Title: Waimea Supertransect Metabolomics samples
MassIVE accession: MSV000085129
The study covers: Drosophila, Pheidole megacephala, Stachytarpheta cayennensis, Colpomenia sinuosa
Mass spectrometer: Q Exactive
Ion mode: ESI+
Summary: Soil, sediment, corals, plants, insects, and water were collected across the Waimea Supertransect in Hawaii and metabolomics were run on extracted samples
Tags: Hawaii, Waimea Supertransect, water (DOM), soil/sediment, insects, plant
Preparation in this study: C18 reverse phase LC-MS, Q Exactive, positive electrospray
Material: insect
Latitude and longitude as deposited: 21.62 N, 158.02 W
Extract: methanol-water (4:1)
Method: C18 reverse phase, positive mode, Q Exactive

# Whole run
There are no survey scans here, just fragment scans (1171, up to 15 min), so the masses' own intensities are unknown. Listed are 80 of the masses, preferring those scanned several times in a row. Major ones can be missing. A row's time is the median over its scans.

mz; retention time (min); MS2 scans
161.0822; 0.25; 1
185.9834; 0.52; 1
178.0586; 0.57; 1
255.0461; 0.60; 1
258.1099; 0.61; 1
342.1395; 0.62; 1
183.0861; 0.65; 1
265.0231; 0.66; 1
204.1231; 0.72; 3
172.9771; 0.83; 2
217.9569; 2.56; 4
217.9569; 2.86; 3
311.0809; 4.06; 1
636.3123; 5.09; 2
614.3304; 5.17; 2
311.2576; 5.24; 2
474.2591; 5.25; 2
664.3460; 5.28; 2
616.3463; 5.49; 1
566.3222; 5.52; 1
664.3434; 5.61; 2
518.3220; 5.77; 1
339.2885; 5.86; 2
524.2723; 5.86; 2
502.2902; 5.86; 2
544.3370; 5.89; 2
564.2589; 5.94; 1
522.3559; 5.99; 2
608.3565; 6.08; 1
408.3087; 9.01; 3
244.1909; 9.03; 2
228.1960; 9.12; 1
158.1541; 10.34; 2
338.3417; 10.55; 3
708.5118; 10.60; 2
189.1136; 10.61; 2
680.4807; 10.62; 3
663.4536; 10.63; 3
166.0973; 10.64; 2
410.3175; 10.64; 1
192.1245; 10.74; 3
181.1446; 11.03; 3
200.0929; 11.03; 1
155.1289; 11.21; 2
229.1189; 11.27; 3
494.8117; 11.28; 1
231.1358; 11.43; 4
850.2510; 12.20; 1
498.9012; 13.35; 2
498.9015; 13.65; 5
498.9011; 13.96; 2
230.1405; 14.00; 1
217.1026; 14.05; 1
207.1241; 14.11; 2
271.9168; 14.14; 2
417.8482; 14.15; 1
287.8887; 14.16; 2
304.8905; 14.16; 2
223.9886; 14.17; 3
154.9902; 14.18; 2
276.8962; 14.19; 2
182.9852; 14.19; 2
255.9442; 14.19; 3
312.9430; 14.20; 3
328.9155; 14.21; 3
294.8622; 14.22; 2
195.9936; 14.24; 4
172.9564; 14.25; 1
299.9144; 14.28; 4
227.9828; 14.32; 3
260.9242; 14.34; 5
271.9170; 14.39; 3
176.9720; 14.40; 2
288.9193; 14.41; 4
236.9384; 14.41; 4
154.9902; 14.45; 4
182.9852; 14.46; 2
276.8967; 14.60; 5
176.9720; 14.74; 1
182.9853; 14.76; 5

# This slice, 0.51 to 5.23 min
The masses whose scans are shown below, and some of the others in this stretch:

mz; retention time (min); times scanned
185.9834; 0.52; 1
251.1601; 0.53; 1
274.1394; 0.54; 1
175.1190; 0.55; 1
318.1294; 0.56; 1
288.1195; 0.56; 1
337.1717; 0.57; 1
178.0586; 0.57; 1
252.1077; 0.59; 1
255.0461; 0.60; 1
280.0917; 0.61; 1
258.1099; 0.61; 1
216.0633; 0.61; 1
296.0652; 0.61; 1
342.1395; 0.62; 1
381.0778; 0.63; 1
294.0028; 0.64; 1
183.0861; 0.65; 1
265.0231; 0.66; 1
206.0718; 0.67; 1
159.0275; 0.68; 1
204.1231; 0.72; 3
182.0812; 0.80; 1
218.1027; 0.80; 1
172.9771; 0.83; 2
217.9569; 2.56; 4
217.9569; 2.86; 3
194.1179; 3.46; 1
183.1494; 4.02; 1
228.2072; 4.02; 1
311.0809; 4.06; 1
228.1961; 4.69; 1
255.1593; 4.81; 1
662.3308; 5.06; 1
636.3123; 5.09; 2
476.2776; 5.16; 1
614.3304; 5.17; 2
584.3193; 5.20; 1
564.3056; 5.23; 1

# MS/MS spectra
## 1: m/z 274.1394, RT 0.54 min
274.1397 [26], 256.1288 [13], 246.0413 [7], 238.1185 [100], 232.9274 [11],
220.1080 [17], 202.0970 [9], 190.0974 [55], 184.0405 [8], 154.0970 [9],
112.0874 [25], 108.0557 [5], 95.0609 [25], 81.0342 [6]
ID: Likely formula C11H19N3O5 ([M+H]+, ion C11H20N3O5+).

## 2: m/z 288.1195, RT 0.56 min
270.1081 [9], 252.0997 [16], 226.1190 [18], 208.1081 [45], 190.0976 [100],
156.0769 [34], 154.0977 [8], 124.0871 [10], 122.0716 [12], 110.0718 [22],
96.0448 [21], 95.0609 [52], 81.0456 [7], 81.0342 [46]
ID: Losses from the precursor: 2 H2O to 252.0997, C5H8O4 to 156.0769. Small ions: 156.0769 C6H10N3O2+, 154.0977 C7H12N3O+, 124.0871 C6H10N3+, 122.0716 C6H8N3+, 110.0718 C5H8N3+, 96.0448 C5H6NO+, 95.0609 C5H7N2+, 81.0456 C4H5N2+, 81.0342 C5H5O+. Possible markers: 110.0718 (histidine immonium). No confident formula. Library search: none.

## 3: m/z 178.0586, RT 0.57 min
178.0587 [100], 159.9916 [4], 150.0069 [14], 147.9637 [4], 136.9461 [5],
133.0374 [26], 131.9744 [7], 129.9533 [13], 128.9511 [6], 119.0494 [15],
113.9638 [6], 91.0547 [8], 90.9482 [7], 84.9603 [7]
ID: Likely histidine, NC(Cc1c[nH]cn1)C(=O)O (C6H9N3O2, [M+Na]+).

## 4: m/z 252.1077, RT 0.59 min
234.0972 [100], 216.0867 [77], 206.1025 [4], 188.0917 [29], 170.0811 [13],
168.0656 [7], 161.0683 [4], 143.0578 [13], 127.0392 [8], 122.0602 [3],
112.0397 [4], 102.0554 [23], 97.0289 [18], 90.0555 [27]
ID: Likely formula C9H17NO7 ([M+H]+, ion C9H18NO7+). Class: Carboxylic acids and derivatives.
Peaks:
m/z 216.0867 C9H14NO5+ (loss of 2 H2O)
m/z 206.1025 C8H16NO5+ (loss of CH2O2)
m/z 188.0917 C8H14NO4+ (loss of CH2O2 + H2O)
m/z 170.0811 C8H12NO3+
m/z 168.0656 C8H10NO3+
m/z 127.0392 C6H7O3+
m/z 112.0397 C5H6NO2+
m/z 102.0554 C4H8NO2+ (loss of C5H10O5)
m/z 97.0289 C5H5O2+
m/z 90.0555 C3H8NO2+ (loss of C6H10O5)
Structure candidates for C9H17NO7 [M+H]+, most likely first:
N-(1-Deoxy-1-fructosyl)alanine, CC(NCC1(O)OC(CO)C(O)C1O)C(=O)O (21%)
N-(1-deoxy-fructopyranos-1-yl)-alanine betaine, CC(NCC1(O)OCC(O)C(O)C1O)C(=O)O (16%)
CC(NC(C=O)C(O)C(O)C(O)CO)C(=O)O (14%)
CC(NCC(=O)C(O)C(O)C(O)CO)C(=O)O (4%)
none of these (45%)

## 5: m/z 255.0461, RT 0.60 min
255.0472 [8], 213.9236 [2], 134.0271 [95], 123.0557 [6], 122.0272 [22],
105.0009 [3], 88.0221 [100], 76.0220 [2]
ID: [M+H]+ of C7H14N2O4S2; a weak lead is Djenkolic Acid, NC(CSCSCC(N)C(=O)O)C(=O)O or something close to it. Class: Carboxylic acids and derivatives.
Peaks:
m/z 255.0472 C7H15N2O4S2+ precursor
m/z 134.0271 C4H8NO2S+ (loss of C3H7NO2S)
m/z 123.0557 C6H7N2O+
m/z 122.0272 C3H8NO2S+ (loss of C4H7NO2S)
m/z 88.0221 C3H6NS+ (loss of C4H9NO4S)
Structure candidates for C7H14N2O4S2 [M+H]+, most likely first:
Djenkolic Acid, NC(CSCSCC(N)C(=O)O)C(=O)O (46%)
NC(CCSSCC(N)C(=O)O)C(=O)O (24%)
O=C(O)C(CS)NCNC(CS)C(=O)O (8%)
CC(SSCC(N)C(=O)O)C(N)C(=O)O (4%)
O=C(O)CSCNCNCSCC(=O)O (3%)
none of these (15%)

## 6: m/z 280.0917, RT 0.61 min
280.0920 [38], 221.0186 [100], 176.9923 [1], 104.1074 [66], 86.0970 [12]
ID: Best structure, with high confidence: Glycero-3-phosphocholine, C[N+](C)(C)CCOP(=O)([O-])OCC(O)CO (C8H20NO6P, [M+Na]+). Class: Glycerophospholipids.
Peaks:
m/z 280.0920 C8H20NNaO6P+ precursor
m/z 221.0186 C5H11NaO6P+ (*CCOP(=O)([O-])OCC(O)CO)
m/z 104.1074 C5H14NO+ choline
m/z 86.0970 C5H12N+ (loss of C3H8NaO6P)
Structure candidates for C8H20NO6P [M+Na]+, most likely first:
Glycero-3-phosphocholine, C[N+](C)(C)CCOP(=O)([O-])OCC(O)CO (98%)
none of these (2%)

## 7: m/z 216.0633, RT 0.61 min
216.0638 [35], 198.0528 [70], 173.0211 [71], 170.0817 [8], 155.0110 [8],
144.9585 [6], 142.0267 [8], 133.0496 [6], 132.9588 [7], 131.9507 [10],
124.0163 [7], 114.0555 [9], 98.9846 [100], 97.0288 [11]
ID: Likely glycerol-3-phosphoethanolamine, NCCOP(=O)(O)OCC(O)CO (C5H14NO6P, [M+H]+).
Peaks:
m/z 216.0638 C5H15NO6P+ precursor
m/z 198.0528 C5H13NO5P+ (loss of H2O)
m/z 173.0211 C3H10O6P+ (loss of C2H5N)
m/z 155.0110 C3H8O5P+ (loss of C2H7NO)
m/z 142.0267 C2H9NO4P+ (loss of C3H6O2)
m/z 124.0163 C2H7NO3P+ (loss of C3H8O3)
m/z 114.0555 C5H8NO2+
m/z 98.9846 H4O4P+ (loss of C5H11NO2)
m/z 97.0288 C5H5O2+
Structure candidates for C5H14NO6P [M+H]+, most likely first:
glycerol-3-phosphoethanolamine, NCCOP(=O)(O)OCC(O)CO (87%)
none of these (13%)

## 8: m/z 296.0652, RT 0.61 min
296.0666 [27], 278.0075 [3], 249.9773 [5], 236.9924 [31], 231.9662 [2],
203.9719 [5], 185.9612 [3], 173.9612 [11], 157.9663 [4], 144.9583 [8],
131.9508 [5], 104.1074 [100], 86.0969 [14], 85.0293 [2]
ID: Elutes with scan 6, and together they fit one molecule, C8H20NO6P, as [M+Na]+ there and [M+K]+ here. Going by this scan only: Losses from the precursor: C3H9N to 236.9924. Small ions: 104.1074 C5H14NO+, 86.0969 C5H12N+. Possible markers: 104.1074 (choline). No confident formula. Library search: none.

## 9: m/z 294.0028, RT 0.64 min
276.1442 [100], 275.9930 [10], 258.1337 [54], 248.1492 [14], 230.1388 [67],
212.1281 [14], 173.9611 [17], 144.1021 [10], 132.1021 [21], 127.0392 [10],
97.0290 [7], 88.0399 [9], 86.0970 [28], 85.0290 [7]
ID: Likely inorganic or metal-containing ion. A better scan would help confirm this.

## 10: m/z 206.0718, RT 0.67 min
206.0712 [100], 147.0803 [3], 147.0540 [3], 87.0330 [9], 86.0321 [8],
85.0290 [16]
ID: Ion formula probably C6H14NaO6+. What was isolated is the M+1 isotope of that ion.

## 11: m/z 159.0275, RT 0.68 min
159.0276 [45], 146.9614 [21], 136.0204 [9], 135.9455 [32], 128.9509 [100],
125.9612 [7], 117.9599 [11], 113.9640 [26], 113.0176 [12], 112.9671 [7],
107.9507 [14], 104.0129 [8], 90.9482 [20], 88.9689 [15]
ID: Likely inorganic or metal-containing ion.

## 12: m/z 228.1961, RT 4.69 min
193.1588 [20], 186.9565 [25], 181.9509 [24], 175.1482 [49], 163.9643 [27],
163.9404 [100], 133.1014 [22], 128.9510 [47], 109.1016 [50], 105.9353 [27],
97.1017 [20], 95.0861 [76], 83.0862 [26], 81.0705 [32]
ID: Composition C13H26NO2+; not identified further. Some main peaks are unassigned, so the spectrum may be mixed.

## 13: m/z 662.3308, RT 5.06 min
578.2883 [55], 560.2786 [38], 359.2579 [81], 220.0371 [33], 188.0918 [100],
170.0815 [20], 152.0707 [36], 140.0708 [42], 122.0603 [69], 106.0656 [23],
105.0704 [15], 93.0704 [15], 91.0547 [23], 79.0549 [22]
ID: Ion formula probably C31H53NO12P+.
Peaks:
m/z 578.2883 C30H45NO8P+
m/z 560.2786 C30H43NO7P+
m/z 220.0371 C7H11NO5P+
m/z 188.0918 C8H14NO4+
m/z 170.0815 C8H12NO3+
m/z 152.0707 C8H10NO2+
m/z 140.0708 C7H10NO2+
m/z 122.0603 C7H8NO+
m/z 106.0656 C7H8N+
m/z 105.0704 C8H9+
m/z 93.0704 C7H9+
m/z 91.0547 C7H7+
m/z 79.0549 C6H7+
Structure candidates for C31H52NO12P [M+H]+, most likely first:
CCC=CCC=CCC=CCC=CCC=CCCCC(=O)OC(CO)COP(=O)(O)OCCNCC1(O)OCC(O)C(O)C1O (in silico) (8%)
CCC=CCC=CCC=CCC=CCC=CCCCC(=O)OCC(O)COP(=O)(O)OCCNCC1(O)OCC(O)C(O)C1O (in silico) (5%)
none of these (87%)

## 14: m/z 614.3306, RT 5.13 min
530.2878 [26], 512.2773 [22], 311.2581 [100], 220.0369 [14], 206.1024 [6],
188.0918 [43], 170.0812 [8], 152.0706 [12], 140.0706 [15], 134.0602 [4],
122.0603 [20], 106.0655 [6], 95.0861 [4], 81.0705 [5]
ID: Likely formula C27H52NO12P ([M+H]+, ion C27H53NO12P+). Class: Glycerophospholipids.
Peaks:
m/z 220.0369 C7H11NO5P+
m/z 206.1024 C8H16NO5+
m/z 188.0918 C8H14NO4+
m/z 170.0812 C8H12NO3+
m/z 152.0706 C8H10NO2+
m/z 140.0706 C7H10NO2+
m/z 122.0603 C7H8NO+
m/z 106.0655 C7H8N+
m/z 95.0861 C7H11+
m/z 81.0705 C6H9+
Structure candidates for C27H52NO12P [M+H]+, most likely first:
CCCCCCC=CCCCCCCCC(=O)OCC(O)COP(=O)(O)OCCNCC1(O)OCC(O)C(O)C1O (in silico) (13%)
CCCCCCC=CCCCCCCCC(=O)OC(CO)COP(=O)(O)OCCNCC1(O)OCC(O)C(O)C1O (in silico) (6%)
none of these (81%)

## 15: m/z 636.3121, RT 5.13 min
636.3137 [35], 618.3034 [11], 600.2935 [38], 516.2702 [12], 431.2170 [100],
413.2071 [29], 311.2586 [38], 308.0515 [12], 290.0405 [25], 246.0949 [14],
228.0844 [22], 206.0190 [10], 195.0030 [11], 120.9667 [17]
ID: Appears at about the same time as scan 14, and the two masses fit one molecule, C27H52NO12P, as [M+H]+ there and [M+Na]+ here. That would make the ion C27H52NNaO12P+.
Peaks:
m/z 636.3137 C27H52NNaO12P+ precursor
m/z 618.3034 C27H50NNaO11P+ (loss of H2O)
m/z 516.2702 C23H44NNaO8P+ (loss of C4H8O4)
m/z 431.2170 C20H33NO9+•
m/z 413.2071 C19H35NaO6P+
m/z 311.2586 C19H35O3+
m/z 290.0405 C8H14NNaO7P+
m/z 246.0949 C8H17NNaO6+
m/z 228.0844 C8H15NNaO5+
m/z 206.0190 C4H10NNaO5P+
m/z 195.0030 C3H9NaO6P+

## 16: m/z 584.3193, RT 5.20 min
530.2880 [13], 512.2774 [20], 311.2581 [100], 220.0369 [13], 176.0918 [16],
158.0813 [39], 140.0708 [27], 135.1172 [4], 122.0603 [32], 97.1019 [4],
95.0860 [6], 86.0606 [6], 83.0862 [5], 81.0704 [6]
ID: Likely formula C26H50NO11P ([M+H]+, ion C26H51NO11P+).
Peaks:
m/z 220.0369 C7H11NO5P+
m/z 176.0918 C7H14NO4+
m/z 158.0813 C7H12NO3+
m/z 140.0708 C7H10NO2+
m/z 122.0603 C7H8NO+
m/z 97.1019 C7H13+
m/z 95.0860 C7H11+
m/z 86.0606 C4H8NO+
m/z 83.0862 C6H11+
m/z 81.0704 C6H9+

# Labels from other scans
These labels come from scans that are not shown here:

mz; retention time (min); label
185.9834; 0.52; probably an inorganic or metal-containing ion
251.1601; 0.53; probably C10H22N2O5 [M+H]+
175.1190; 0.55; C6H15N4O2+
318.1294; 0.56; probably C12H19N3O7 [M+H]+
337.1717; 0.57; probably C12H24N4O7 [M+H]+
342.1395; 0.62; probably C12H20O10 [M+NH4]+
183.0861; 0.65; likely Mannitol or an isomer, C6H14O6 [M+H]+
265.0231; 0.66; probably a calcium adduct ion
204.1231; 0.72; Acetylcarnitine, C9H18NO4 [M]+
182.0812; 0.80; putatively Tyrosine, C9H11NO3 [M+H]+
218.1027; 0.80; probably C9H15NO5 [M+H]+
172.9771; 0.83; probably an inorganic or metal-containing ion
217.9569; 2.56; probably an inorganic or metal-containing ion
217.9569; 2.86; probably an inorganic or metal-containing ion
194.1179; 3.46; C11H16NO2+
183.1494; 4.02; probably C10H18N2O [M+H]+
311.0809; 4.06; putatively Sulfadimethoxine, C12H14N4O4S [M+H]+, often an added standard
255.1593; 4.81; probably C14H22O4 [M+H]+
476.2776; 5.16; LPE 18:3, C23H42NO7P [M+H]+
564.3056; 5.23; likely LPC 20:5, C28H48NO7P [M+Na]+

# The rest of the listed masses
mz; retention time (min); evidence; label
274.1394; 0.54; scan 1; probably C11H19N3O5 [M+H]+
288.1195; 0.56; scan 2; unknown
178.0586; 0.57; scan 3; likely histidine, C6H9N3O2 [M+Na]+
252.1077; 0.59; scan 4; probably C9H17NO7 [M+H]+
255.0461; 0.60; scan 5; tentatively Djenkolic Acid or an isomer, C7H14N2O4S2 [M+H]+
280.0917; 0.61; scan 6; Glycero-3-phosphocholine, C8H20NO6P [M+Na]+
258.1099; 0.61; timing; probably [M+H]+ of the molecule that gives 280.0917 (Glycero-3-phosphocholine)
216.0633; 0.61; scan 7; likely glycerol-3-phosphoethanolamine, C5H14NO6P [M+H]+
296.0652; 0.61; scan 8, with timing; probably [M+K]+ of the molecule that gives 280.0917 (Glycero-3-phosphocholine)
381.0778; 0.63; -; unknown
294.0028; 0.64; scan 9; probably an inorganic or metal-containing ion
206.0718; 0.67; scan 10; perhaps an isotope peak of C6H14NaO6+
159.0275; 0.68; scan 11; probably an inorganic or metal-containing ion
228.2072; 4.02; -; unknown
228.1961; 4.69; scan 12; probably C13H26NO2+ (the spectrum may be mixed)
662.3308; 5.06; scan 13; tentatively C31H53NO12P+
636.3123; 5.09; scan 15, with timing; probably [M+Na]+ of the molecule that gives 614.3304 (C27H52NO12P)
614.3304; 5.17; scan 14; probably C27H52NO12P [M+H]+
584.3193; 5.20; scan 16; probably C26H50NO11P [M+H]+

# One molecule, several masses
- At 0.61 min, 3 masses probably come from one molecule, Glycero-3-phosphocholine (C8H20NO6P): 280.0917 [M+Na]+, 258.1099 [M+H]+ and 296.0652 [M+K]+.
- At 5.17 min, 2 masses probably come from one molecule, C27H52NO12P: 614.3304 [M+H]+ and 636.3123 [M+Na]+.